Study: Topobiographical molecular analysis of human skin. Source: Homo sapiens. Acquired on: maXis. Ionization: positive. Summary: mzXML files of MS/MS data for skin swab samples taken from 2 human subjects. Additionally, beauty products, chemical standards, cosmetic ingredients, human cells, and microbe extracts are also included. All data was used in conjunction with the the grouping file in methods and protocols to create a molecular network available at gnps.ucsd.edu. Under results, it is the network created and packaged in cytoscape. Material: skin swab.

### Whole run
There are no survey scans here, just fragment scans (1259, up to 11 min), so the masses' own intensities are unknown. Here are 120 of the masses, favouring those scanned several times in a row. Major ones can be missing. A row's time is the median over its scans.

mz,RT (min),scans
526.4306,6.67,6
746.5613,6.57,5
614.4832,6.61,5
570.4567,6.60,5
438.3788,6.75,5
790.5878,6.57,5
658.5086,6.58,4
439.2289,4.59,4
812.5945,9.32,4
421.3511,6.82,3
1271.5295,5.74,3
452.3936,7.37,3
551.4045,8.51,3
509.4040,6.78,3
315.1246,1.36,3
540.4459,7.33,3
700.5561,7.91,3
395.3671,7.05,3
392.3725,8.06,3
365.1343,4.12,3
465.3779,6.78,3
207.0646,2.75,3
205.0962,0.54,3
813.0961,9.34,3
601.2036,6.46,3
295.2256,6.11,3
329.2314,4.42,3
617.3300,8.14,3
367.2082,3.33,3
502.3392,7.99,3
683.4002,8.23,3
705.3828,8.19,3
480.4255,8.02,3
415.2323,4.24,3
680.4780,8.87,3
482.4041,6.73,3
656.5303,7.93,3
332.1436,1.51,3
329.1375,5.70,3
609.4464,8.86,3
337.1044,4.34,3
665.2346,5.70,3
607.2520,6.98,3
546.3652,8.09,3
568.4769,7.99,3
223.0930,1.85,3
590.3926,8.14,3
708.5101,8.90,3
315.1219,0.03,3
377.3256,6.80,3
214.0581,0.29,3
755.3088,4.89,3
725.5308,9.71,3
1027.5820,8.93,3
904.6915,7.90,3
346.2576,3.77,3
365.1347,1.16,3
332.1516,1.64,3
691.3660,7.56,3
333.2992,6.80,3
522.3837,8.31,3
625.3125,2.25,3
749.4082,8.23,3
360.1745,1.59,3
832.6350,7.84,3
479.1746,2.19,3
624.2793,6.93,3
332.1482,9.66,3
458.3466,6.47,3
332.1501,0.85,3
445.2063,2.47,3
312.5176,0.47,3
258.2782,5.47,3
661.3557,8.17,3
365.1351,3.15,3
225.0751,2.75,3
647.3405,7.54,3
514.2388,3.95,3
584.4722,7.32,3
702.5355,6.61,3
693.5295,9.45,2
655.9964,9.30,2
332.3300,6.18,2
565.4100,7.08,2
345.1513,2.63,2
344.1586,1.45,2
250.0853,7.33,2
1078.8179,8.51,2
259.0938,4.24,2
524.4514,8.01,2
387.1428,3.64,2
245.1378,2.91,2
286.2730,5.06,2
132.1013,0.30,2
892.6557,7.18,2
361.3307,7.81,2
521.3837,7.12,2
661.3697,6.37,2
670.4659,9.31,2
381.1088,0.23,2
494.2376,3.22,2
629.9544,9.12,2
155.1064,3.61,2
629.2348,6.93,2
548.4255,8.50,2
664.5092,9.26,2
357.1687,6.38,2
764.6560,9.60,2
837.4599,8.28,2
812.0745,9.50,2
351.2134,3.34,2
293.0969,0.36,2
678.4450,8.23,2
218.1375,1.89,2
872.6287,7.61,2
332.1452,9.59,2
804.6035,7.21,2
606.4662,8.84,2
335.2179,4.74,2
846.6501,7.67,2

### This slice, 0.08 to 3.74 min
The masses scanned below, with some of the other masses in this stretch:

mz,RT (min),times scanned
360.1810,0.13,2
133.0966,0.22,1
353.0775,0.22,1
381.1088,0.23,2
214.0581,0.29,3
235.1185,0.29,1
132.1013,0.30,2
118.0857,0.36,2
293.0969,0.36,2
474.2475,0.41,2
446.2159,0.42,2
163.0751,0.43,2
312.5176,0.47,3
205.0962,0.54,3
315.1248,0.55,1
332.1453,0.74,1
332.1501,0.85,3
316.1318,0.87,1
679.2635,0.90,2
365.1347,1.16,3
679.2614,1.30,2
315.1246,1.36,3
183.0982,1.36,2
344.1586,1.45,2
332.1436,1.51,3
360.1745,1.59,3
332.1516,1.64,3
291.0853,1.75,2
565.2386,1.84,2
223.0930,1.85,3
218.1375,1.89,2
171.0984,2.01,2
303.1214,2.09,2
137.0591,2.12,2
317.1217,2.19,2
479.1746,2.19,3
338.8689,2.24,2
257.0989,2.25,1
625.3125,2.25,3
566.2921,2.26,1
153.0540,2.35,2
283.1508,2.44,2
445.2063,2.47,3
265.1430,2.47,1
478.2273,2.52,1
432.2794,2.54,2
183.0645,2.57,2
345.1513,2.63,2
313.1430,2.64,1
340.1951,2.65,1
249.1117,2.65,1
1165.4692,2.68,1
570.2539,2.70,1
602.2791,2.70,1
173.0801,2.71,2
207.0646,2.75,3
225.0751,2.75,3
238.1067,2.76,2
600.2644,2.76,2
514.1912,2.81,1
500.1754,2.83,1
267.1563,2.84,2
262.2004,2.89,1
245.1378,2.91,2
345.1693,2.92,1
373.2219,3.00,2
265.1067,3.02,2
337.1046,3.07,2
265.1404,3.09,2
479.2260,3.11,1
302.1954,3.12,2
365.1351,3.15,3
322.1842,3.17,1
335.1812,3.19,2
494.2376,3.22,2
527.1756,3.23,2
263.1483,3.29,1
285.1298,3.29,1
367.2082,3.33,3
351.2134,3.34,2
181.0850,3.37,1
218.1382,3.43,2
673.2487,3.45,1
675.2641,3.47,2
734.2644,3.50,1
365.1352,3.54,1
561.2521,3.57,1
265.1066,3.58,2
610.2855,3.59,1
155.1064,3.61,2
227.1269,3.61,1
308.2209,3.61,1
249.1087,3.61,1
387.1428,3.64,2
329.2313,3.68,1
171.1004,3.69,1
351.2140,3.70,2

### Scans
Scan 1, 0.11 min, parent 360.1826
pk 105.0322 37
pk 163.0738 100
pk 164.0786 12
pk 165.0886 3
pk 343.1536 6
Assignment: [M+NH4]+ of C20H22O5; probably Di(propylene glycol) dibenzoate, CC(COCC(C)OC(=O)c1ccccc1)OC(=O)c1ccccc1 or a near isomer.
Assigned peaks: 105.0322: C7H5O+; 163.0738: C10H11O2+; 343.1536: C20H23O5+
Possible structures for C20H22O5 [M+NH4]+ (probability): Di(propylene glycol) dibenzoate, CC(COCC(C)OC(=O)c1ccccc1)OC(=O)c1ccccc1 31%; 2-(2-benzoyloxypropoxy)propyl benzoate, CC(COC(=O)c1ccccc1)OCC(C)OC(=O)c1ccccc1 14%; 2-(1-benzoyloxypropan-2-yloxy)propyl benzoate, CC(COC(=O)c1ccccc1)OC(C)COC(=O)c1ccccc1 6%; 3-(3-benzoyloxypropoxy)propyl benzoate, O=C(OCCCOCCCOC(=O)c1ccccc1)c1ccccc1 4%; not listed 45%

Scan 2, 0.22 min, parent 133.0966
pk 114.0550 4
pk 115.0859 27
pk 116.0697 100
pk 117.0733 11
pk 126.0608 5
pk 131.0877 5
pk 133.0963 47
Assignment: C5H13N2O2+; most likely C5H12N2O2 as [M+H]+. No structure assigned.
Assigned peaks: 115.0859: C5H11N2O+; 116.0697: C5H10NO2+; 133.0963: precursor

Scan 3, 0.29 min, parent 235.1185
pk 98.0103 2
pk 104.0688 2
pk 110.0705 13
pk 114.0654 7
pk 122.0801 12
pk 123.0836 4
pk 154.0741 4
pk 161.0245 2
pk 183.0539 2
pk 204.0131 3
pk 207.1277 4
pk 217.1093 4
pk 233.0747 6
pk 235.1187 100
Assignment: [M+H]+ of C11H14N4O2; best candidate, uncertain: Cyclo(his-pro), O=C1C(Cc2cnc[nH]2)N=C(O)C2CCCN12.
Assigned peaks: 110.0705: C5H8N3+; 114.0654: C4H8N3O+; 217.1093: C11H13N4O+; 235.1187: precursor
Possible structures for C11H14N4O2 [M+H]+ (probability): Cyclo(his-pro), O=C1C(Cc2cnc[nH]2)N=C(O)C2CCCN12 58%; not listed 42%

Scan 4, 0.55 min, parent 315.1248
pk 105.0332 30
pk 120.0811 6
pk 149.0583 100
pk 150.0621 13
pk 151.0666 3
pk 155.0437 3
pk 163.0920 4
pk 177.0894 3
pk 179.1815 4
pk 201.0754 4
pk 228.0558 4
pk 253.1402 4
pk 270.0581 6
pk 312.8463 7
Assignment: [M+H]+ of C18H18O5, probably Diethylene glycol dibenzoate, O=C(OCCOCCOC(=O)c1ccccc1)c1ccccc1.
Assigned peaks: 105.0332: C7H5O+ benzoyl; 149.0583: C9H9O2+ (*CCOC(=O)c1ccccc1)
Possible structures for C18H18O5 [M+H]+ (probability): Diethylene glycol dibenzoate, O=C(OCCOCCOC(=O)c1ccccc1)c1ccccc1 85%; not listed 15%

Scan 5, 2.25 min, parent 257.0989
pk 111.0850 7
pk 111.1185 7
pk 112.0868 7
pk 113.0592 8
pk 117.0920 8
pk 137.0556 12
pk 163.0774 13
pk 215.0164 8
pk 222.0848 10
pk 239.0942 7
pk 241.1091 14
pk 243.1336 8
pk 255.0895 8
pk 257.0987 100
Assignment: Ion formula probably C11H14N4NaO2+. This scan alone may not settle the call.

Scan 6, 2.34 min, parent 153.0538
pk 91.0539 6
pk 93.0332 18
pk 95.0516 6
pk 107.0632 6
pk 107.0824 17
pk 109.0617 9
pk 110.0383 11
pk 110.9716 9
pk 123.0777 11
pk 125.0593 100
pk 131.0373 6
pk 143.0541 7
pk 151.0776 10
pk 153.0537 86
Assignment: Ion formula C8H9O3+; adduct and structure open.
Assigned peaks: 91.0539: C7H7+; 93.0332: C6H5O+; 125.0593: C7H9O2+; 153.0537: precursor

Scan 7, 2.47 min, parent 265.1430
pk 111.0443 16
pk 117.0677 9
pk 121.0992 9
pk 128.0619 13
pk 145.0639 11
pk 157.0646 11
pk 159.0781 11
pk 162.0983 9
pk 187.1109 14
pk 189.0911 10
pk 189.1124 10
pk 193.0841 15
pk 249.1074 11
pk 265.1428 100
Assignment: Ion formula C15H21O4+; adduct and structure open.
Assigned peaks: 111.0443: C6H7O2+; 117.0677: C9H9+; 121.0992: C9H13+; 145.0639: C10H9O+; 159.0781: C11H11O+; 187.1109: C13H15O+; 189.0911: C12H13O2+; 189.1124: C9H17O4+; 193.0841: C11H13O3+; 265.1428: precursor

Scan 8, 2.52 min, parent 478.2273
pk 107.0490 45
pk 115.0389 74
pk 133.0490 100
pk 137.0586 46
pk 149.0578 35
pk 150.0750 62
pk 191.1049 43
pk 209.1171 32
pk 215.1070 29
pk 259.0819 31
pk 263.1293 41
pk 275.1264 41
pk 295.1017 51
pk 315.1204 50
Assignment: Ion formula C21H36NO11+; adduct and structure open. Class: Fatty Acyls.
Assigned peaks: 107.0490: C7H7O+; 115.0389: C5H7O3+; 133.0490: C5H9O4+; 137.0586: C8H9O2+; 149.0578: C9H9O2+; 150.0750: C5H12NO4+; 191.1049: C12H15O2+; 209.1171: C12H17O3+; 215.1070: C14H15O2+; 259.0819: C11H15O7+; 295.1017: C11H19O9+; 315.1204: C18H19O5+

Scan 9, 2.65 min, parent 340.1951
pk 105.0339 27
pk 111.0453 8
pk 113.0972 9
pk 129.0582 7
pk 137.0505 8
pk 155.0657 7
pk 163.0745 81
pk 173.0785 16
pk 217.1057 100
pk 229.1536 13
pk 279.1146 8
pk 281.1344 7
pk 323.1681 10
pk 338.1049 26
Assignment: Ion formula probably C14H30NO8+.

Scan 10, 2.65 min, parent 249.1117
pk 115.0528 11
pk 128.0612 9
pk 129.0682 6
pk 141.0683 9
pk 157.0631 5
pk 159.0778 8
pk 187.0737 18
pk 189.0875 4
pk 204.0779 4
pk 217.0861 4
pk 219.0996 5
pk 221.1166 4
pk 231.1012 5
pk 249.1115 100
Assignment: Ion formula C14H17O4+; adduct and structure open.
Assigned peaks: 115.0528: C9H7+; 129.0682: C10H9+; 141.0683: C11H9+; 157.0631: C11H9O+; 159.0778: C11H11O+; 187.0737: C12H11O2+; 217.0861: C13H13O3+; 219.0996: C13H15O3+; 221.1166: C13H17O3+; 231.1012: C14H15O3+; 249.1115: precursor

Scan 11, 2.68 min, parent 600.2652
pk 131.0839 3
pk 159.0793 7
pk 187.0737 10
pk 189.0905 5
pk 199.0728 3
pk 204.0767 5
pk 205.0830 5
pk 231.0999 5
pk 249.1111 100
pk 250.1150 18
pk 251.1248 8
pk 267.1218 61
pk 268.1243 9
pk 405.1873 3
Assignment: Tentatively Lyoniresinol 9'-glucoside, COc1cc(C2c3c(cc(OC)c(O)c3OC)CC(CO)C2COC2OC(CO)C(O)C(O)C2O)cc(OC)c1O or a related isomer (C28H38O13, [M+NH4]+). Class: Lignan glycosides.
Assigned peaks: 159.0793: C11H11O+; 187.0737: C12H11O2+; 189.0905: C12H13O2+; 205.0830: C12H13O3+; 231.0999: C14H15O3+; 249.1111: C14H17O4+; 251.1248: C14H19O4+; 267.1218: C14H19O5+

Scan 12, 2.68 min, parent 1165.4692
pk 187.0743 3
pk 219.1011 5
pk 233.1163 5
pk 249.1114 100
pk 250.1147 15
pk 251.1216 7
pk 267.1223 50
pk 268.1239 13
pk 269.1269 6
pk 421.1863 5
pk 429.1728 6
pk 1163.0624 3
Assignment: Appears at about the same time as scan 11, and together they fit one molecule, C28H38O13, as [M+NH4]+ there and [2M+H]+ here. So this ion is probably C56H77O26+.
Assigned peaks: 219.1011: C13H15O3+; 233.1163: C14H17O3+; 249.1114: C14H17O4+; 267.1223: C14H19O5+; 429.1728: C20H29O10+

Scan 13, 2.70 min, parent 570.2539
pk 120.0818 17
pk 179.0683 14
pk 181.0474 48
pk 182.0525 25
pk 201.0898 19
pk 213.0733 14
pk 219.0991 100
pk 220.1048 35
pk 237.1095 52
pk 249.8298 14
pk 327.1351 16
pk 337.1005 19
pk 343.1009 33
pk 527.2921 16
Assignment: C27H40NO12+; most likely C27H36O12 as [M+NH4]+. No structure assigned. This scan alone may not settle the call.
Assigned peaks: 179.0683: C10H11O3+; 181.0474: C9H9O4+; 201.0898: C13H13O2+; 213.0733: C10H13O5+; 219.0991: C13H15O3+; 237.1095: C13H17O4+; 343.1009: C15H19O9+

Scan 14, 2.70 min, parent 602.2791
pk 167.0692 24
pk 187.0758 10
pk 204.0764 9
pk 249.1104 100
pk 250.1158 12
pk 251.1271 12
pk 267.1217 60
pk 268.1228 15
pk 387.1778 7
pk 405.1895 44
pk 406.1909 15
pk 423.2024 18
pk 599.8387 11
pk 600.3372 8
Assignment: C28H44NO13+; most likely C28H40O13 as [M+NH4]+. No structure assigned.
Assigned peaks: 167.0692: C9H11O3+; 187.0758: C12H11O2+; 249.1104: C14H17O4+; 251.1271: C14H19O4+; 267.1217: C14H19O5+

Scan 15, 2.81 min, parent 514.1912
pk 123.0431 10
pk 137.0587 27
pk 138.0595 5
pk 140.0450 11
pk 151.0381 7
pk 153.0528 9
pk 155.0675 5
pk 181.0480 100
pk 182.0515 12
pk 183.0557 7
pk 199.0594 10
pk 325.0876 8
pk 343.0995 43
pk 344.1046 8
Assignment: Tentatively COc1cc(CO)ccc1OC1OC(COC(=O)c2cc(OC)c(O)c(OC)c2)C(O)C(O)C1O or a related isomer (C23H28O12, [M+NH4]+).
Assigned peaks: 123.0431: C7H7O2+; 137.0587: C8H9O2+; 151.0381: C8H7O3+; 153.0528: C8H9O3+; 181.0480: C9H9O4+; 199.0594: C9H11O5+; 325.0876: C15H17O8+; 343.0995: C15H19O9+

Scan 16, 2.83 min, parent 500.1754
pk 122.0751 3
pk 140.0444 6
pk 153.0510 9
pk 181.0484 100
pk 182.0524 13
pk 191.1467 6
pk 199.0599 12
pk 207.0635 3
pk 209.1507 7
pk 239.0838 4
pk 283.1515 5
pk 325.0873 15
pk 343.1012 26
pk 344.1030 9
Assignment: C22H30NO12+; most likely C22H26O12 as [M+NH4]+. No structure assigned. Class: Tannins.
Assigned peaks: 181.0484: C9H9O4+; 199.0599: C9H11O5+; 209.1507: C13H21O2+; 239.0838: C19H11+; 283.1515: C15H23O5+; 325.0873: C15H17O8+; 343.1012: C15H19O9+
Possible structures for C22H26O12 [M+NH4]+ (probability): 4-Hydroxy-2-methoxyphenol 1-O-(6-O-syringoyl)glucoside, COc1cc(O)ccc1OC1OC(COC(=O)c2cc(OC)c(O)c(OC)c2)C(O)C(O)C1O 23%; COc1cc(OC2OC(COC(=O)c3cc(OC)c(O)c(OC)c3)C(O)C(O)C2O)ccc1O 12%; not listed 65%

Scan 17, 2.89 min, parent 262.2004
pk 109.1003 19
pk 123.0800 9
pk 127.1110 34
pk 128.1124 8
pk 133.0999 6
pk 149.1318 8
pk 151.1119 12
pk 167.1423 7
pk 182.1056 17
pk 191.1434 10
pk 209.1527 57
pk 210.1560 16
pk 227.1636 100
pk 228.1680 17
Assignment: C13H28NO4+; most likely C13H24O4 as [M+NH4]+. No structure assigned.
Assigned peaks: 109.1003: C8H13+; 123.0800: C8H11O+; 127.1110: C8H15O+; 133.0999: C10H13+; 149.1318: C11H17+; 151.1119: C10H15O+; 167.1423: C11H19O+; 191.1434: C13H19O+; 209.1527: C13H21O2+; 227.1636: C13H23O3+
Possible structures for C13H24O4 [M+NH4]+ (probability): CC(=O)CCC(O)C1(C)CCC(C(C)(C)O)O1 11%; not listed 89%

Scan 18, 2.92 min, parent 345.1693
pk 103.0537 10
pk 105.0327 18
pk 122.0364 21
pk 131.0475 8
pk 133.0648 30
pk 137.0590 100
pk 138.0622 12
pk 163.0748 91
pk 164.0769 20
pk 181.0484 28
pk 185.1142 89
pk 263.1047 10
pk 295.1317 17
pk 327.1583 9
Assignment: Ion formula C20H25O5+; adduct and structure open.
Assigned peaks: 103.0537: C8H7+; 105.0327: C7H5O+; 131.0475: C9H7O+; 133.0648: C9H9O+; 137.0590: C8H9O2+; 163.0748: C10H11O2+; 181.0484: C9H9O4+; 185.1142: C10H17O3+; 263.1047: C18H15O2+; 295.1317: C19H19O3+; 327.1583: C20H23O4+
Possible structures (probability): Secoisolariciresinol, COc1cc(CC(CO)C(CO)Cc2ccc(O)c(OC)c2)ccc1O as [M+H-H2O]+ 9%; 3,4-Divanillyltetrahydrofuran, COc1cc(CC2COCC2Cc2ccc(O)c(OC)c2)ccc1O as [M+H]+ 7%; COc1cc(CCC(O)CC(=O)CCc2ccc(O)cc2)ccc1O as [M+H]+ 4%; not listed 80%

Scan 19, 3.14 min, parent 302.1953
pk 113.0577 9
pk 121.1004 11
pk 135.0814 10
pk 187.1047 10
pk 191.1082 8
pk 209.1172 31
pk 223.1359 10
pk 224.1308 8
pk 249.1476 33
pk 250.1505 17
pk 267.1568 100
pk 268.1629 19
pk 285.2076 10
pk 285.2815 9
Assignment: Ion formula C15H28NO5+; adduct and structure open.
Assigned peaks: 113.0577: C6H9O2+; 121.1004: C9H13+; 135.0814: C9H11O+; 209.1172: C12H17O3+; 249.1476: C15H21O3+; 267.1568: C15H23O4+

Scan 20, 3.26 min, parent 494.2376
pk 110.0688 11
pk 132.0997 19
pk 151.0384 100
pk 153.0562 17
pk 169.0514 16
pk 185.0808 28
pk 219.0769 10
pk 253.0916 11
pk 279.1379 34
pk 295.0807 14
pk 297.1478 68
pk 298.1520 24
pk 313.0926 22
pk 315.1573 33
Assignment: C25H36NO9+; most likely C25H32O9 as [M+NH4]+. No structure assigned.
Assigned peaks: 151.0384: C8H7O3+; 185.0808: C9H13O4+; 219.0769: C16H11O+; 253.0916: C9H17O8+; 295.0807: C14H15O7+; 297.1478: C19H21O3+; 313.0926: C14H17O8+; 315.1573: C19H23O4+

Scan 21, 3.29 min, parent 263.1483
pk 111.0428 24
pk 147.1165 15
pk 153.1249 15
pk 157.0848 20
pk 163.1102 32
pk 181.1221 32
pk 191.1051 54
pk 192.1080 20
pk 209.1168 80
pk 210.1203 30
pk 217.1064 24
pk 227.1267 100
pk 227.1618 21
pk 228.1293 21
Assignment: Ion formula probably C12H23O6+.
Assigned peaks: 111.0428: C6H7O2+; 147.1165: C11H15+; 153.1249: C10H17O+; 157.0848: C8H13O3+; 163.1102: C11H15O+; 181.1221: C11H17O2+; 191.1051: C12H15O2+; 209.1168: C12H17O3+; 217.1064: C10H17O5+; 227.1267: C12H19O4+

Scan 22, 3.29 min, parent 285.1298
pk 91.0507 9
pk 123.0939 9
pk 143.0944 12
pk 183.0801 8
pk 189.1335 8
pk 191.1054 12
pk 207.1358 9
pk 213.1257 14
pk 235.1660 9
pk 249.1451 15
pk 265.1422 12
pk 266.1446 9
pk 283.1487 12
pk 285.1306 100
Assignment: Ion formula probably C12H22NaO6+. This ion alone may not settle the call.

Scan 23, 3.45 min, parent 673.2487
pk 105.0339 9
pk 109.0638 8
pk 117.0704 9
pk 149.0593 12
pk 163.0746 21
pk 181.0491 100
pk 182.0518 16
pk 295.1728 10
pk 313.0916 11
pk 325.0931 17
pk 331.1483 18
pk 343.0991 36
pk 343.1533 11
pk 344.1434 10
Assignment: C34H41O14+; most likely C34H40O14 as [M+H]+. No structure assigned. This scan alone may not settle the call.
Assigned peaks: 105.0339: C7H5O+; 109.0638: C7H9O+; 117.0704: C9H9+; 149.0593: C9H9O2+; 163.0746: C10H11O2+; 181.0491: C9H9O4+; 295.1728: C13H27O7+; 313.0916: C14H17O8+; 325.0931: C15H17O8+; 343.0991: C15H19O9+; 343.1533: C20H23O5+

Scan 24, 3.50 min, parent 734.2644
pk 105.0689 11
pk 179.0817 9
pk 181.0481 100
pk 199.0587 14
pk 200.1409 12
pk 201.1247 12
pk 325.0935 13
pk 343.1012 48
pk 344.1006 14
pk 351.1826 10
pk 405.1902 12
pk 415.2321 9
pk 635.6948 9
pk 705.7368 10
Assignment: Ion formula probably C35H44NO16+.
Assigned peaks: 105.0689: C8H9+; 181.0481: C9H9O4+; 199.0587: C9H11O5+; 200.1409: C14H18N+; 201.1247: C14H17O+; 343.1012: C15H19O9+; 415.2321: C21H35O8+

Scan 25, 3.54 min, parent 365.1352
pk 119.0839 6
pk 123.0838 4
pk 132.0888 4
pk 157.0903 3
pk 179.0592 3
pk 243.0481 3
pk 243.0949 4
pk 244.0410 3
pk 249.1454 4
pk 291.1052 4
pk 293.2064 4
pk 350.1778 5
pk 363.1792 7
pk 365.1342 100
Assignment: Ion formula probably C20H22NaO5+. This ion alone may not settle the call.

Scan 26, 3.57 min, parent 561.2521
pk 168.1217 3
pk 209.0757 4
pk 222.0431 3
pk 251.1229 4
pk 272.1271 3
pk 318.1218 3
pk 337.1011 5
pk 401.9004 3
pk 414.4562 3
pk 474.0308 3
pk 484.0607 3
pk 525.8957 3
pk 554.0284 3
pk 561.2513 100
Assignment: Ion formula C24H42NaO13+; adduct and structure open. This ion alone may not settle the call.

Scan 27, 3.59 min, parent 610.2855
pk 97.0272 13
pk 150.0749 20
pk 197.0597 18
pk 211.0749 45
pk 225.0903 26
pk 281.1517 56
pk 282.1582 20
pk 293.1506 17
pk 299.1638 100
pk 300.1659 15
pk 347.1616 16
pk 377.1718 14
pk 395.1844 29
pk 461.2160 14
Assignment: Ion formula probably C30H44NO12+.
Assigned peaks: 97.0272: C5H5O2+; 150.0749: C5H12NO4+; 197.0597: C13H9O2+; 211.0749: C14H11O2+; 225.0903: C15H13O2+; 281.1517: C19H21O2+; 293.1506: C20H21O2+; 299.1638: C19H23O3+; 395.1844: C17H31O10+; 461.2160: C25H33O8+

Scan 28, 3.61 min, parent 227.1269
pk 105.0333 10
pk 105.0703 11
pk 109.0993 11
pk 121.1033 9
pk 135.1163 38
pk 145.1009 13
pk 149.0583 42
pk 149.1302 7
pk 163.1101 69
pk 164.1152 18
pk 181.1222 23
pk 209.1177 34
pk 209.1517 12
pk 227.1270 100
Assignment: C12H19O4+; most likely C12H18O4 as [M+H]+. No structure assigned.
Assigned peaks: 105.0333: C7H5O+; 105.0703: C8H9+; 109.0993: C8H13+; 135.1163: C10H15+; 145.1009: C11H13+; 149.0583: C9H9O2+; 149.1302: C11H17+; 163.1101: C11H15O+; 181.1222: C11H17O2+; 209.1177: C12H17O3+; 227.1270: precursor

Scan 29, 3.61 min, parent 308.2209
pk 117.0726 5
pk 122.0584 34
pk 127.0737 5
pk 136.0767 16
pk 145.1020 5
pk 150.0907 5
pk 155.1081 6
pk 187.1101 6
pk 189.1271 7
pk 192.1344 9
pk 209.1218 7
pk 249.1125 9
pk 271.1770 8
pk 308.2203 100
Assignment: Ion formula probably C18H30NO3+.

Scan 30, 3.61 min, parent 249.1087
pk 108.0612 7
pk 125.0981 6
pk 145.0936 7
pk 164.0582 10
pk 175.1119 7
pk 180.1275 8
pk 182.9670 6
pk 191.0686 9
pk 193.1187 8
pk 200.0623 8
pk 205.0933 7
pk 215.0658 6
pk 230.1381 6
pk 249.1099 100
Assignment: Elutes with scan 28, and together they fit one molecule, C12H18O4, as [M+H]+ there and [M+Na]+ here. So this ion is probably C12H18NaO4+.

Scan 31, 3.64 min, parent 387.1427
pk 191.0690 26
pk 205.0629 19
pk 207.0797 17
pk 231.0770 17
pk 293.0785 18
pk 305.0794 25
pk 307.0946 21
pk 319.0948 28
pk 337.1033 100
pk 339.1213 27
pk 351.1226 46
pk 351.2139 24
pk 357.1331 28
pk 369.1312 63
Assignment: C21H23O7+; most likely C21H22O7 as [M+H]+. No structure assigned. This scan alone may not settle the call.
Assigned peaks: 191.0690: C11H11O3+; 205.0629: C15H9O+; 207.0797: C15H11O+; 293.0785: C18H13O4+; 305.0794: C19H13O4+; 307.0946: C19H15O4+; 319.0948: C20H15O4+; 337.1033: C20H17O5+; 339.1213: C20H19O5+; 351.1226: C21H19O5+; 357.1331: C20H21O6+; 369.1312: C21H21O6+
Possible structures for C21H22O7 [M+H]+ (probability): COc1cc(C2Oc3c(OC)cc(C=CC=O)cc3C2CO)cc(OC)c1O 31%; not listed 69%

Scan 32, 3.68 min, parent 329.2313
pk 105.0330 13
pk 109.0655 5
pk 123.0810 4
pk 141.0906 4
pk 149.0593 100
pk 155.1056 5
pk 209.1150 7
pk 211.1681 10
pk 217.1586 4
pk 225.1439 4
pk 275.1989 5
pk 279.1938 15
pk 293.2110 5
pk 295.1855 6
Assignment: Ion formula probably C18H33O5+.
Assigned peaks: 105.0330: C7H5O+; 109.0655: C7H9O+; 149.0593: C9H9O2+; 155.1056: C9H15O2+; 211.1681: C13H23O2+; 275.1989: C18H27O2+; 279.1938: C17H27O3+; 293.2110: C18H29O3+; 295.1855: C17H27O4+

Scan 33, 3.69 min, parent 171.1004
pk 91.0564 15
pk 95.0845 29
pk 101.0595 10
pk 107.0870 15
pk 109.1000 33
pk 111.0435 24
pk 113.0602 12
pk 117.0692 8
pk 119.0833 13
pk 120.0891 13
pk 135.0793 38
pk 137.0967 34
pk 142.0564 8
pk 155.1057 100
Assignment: Ion formula probably C9H15O3+. This scan alone may not settle the call.

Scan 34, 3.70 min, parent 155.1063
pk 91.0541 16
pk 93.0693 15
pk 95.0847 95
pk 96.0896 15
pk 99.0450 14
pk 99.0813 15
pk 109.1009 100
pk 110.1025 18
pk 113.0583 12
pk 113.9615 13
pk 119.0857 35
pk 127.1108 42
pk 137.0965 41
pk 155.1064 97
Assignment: C9H15O2+; most likely C9H14O2 as [M+H]+. No structure assigned.
Assigned peaks: 91.0541: C7H7+; 93.0693: C7H9+; 95.0847: C7H11+; 99.0450: C5H7O2+; 99.0813: C6H11O+; 109.1009: C8H13+; 113.0583: C6H9O2+; 119.0857: C9H11+; 127.1108: C8H15O+; 137.0965: C9H13O+; 155.1064: precursor
Possible structures for C9H14O2 [M+H]+ (probability): 5-pent-1-enyloxolan-2-one, CCCC=CC1CCC(=O)O1 14%; 5-(3-methylbut-1-enyl)oxolan-2-one, CC(C)C=CC1CCC(=O)O1 4%; not listed 82%

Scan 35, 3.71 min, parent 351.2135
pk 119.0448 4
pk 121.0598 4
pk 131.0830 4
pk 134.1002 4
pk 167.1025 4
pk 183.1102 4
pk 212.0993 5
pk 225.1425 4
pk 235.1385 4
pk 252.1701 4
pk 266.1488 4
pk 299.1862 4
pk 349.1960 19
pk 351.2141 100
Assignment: Ion formula C18H32NaO5+; adduct and structure open. This ion alone may not settle the call.

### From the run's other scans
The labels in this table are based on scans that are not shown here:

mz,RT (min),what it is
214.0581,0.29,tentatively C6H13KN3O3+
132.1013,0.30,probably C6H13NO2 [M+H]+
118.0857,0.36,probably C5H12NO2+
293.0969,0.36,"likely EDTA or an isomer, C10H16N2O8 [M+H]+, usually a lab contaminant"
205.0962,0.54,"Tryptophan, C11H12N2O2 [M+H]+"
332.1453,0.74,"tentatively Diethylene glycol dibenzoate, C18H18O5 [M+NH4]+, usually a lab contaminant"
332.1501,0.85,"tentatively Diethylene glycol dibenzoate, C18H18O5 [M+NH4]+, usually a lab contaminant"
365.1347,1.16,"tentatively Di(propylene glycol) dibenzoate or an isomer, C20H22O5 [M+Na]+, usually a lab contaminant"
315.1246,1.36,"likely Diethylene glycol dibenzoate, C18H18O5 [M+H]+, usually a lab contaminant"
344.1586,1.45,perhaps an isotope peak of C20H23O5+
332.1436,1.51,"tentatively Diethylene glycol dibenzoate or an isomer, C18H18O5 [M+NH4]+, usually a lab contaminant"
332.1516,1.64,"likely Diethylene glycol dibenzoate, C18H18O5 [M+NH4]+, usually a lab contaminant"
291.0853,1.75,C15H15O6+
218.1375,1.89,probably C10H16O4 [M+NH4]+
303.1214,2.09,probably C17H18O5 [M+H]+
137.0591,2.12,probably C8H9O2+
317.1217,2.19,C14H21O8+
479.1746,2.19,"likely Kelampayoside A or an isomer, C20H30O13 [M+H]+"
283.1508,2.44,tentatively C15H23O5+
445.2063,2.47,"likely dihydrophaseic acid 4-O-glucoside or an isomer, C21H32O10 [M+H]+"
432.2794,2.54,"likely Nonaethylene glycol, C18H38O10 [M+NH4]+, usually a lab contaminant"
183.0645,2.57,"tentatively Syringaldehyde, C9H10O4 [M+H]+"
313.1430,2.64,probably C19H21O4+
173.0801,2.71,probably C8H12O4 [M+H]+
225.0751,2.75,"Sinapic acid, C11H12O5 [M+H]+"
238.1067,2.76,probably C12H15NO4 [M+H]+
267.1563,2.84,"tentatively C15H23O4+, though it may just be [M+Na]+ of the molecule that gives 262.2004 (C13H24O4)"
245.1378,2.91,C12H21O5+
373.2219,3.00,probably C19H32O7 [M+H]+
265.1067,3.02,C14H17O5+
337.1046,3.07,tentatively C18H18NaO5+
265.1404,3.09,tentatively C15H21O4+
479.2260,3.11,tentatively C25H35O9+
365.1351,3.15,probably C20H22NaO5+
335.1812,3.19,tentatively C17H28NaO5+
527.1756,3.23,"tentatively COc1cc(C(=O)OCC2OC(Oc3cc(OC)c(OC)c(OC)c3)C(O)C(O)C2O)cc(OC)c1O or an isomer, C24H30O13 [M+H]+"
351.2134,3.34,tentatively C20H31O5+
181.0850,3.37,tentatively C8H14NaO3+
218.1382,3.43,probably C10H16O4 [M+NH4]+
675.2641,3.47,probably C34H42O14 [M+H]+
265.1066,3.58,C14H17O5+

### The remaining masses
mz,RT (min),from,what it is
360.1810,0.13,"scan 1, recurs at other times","likely Di(propylene glycol) dibenzoate or an isomer, C20H22O5 [M+NH4]+, usually a lab contaminant (perhaps background, or a peak's tail)"
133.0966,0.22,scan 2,probably C5H12N2O2 [M+H]+
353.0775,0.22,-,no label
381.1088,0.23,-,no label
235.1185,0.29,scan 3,"tentatively Cyclo(his-pro), C11H14N4O2 [M+H]+"
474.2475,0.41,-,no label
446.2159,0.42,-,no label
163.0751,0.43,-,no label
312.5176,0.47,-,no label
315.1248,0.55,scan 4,"likely Diethylene glycol dibenzoate, C18H18O5 [M+H]+, usually a lab contaminant"
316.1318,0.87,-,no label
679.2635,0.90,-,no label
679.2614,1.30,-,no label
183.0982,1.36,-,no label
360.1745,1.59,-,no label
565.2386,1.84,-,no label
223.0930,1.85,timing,probably [M+Na]+ of the molecule that gives 218.1375 (C10H16O4)
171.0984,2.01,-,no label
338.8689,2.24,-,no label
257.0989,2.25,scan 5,tentatively C11H14N4NaO2+
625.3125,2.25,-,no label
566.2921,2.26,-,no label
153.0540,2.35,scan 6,C8H9O3+
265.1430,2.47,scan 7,C15H21O4+
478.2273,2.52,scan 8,C21H36NO11+
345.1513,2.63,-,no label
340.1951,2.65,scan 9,tentatively C14H30NO8+
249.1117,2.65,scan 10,C14H17O4+
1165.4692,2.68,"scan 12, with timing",probably [2M+H]+ of the molecule that gives 600.2644 (tentatively Lyoniresinol 9'-glucoside or an isomer)
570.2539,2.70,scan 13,probably C27H36O12 [M+NH4]+
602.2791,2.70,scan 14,probably C28H40O13 [M+NH4]+
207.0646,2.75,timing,probably [M+H-H2O]+ of the molecule that gives 225.0751 (Sinapic acid)
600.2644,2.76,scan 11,"tentatively Lyoniresinol 9'-glucoside or an isomer, C28H38O13 [M+NH4]+"
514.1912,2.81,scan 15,"tentatively COc1cc(CO)ccc1OC1OC(COC(=O)c2cc(OC)c(O)c(OC)c2)C(O)C(O)C1O or an isomer, C23H28O12 [M+NH4]+"
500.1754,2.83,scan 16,probably C22H26O12 [M+NH4]+
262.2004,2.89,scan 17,probably C13H24O4 [M+NH4]+
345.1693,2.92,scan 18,C20H25O5+
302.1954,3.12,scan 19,C15H28NO5+
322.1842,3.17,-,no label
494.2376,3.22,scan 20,probably C25H32O9 [M+NH4]+
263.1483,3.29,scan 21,tentatively C12H23O6+
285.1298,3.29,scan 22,tentatively C12H22NaO6+
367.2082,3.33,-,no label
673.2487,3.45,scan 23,probably C34H40O14 [M+H]+
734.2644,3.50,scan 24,tentatively C35H44NO16+
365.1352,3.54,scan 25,tentatively C20H22NaO5+
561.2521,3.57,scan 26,probably C24H42NaO13+
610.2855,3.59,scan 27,tentatively C30H44NO12+
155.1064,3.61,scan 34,probably C9H14O2 [M+H]+
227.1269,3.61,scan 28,probably C12H18O4 [M+H]+
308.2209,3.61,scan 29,tentatively C18H30NO3+
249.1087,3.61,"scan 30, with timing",probably [M+Na]+ of the molecule that gives 227.1269 (C12H18O4)
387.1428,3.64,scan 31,probably C21H22O7 [M+H]+
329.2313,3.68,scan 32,tentatively C18H33O5+
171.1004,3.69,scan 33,tentatively C9H15O3+
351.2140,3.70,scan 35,probably C18H32NaO5+

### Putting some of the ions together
- At 1.89 min, 2 masses probably come from one molecule, C10H16O4: 218.1375 [M+NH4]+ and 223.0930 [M+Na]+.
- At 2.75 min, 2 masses probably come from one molecule, Sinapic acid (C11H12O5): 225.0751 [M+H]+ and 207.0646 [M+H-H2O]+.
- At 2.76 min, 2 masses probably come from one molecule, tentatively Lyoniresinol 9'-glucoside or an isomer (C28H38O13): 600.2644 [M+NH4]+ and 1165.4692 [2M+H]+.
- At 3.61 min, 2 masses probably come from one molecule, C12H18O4: 227.1269 [M+H]+ and 249.1087 [M+Na]+.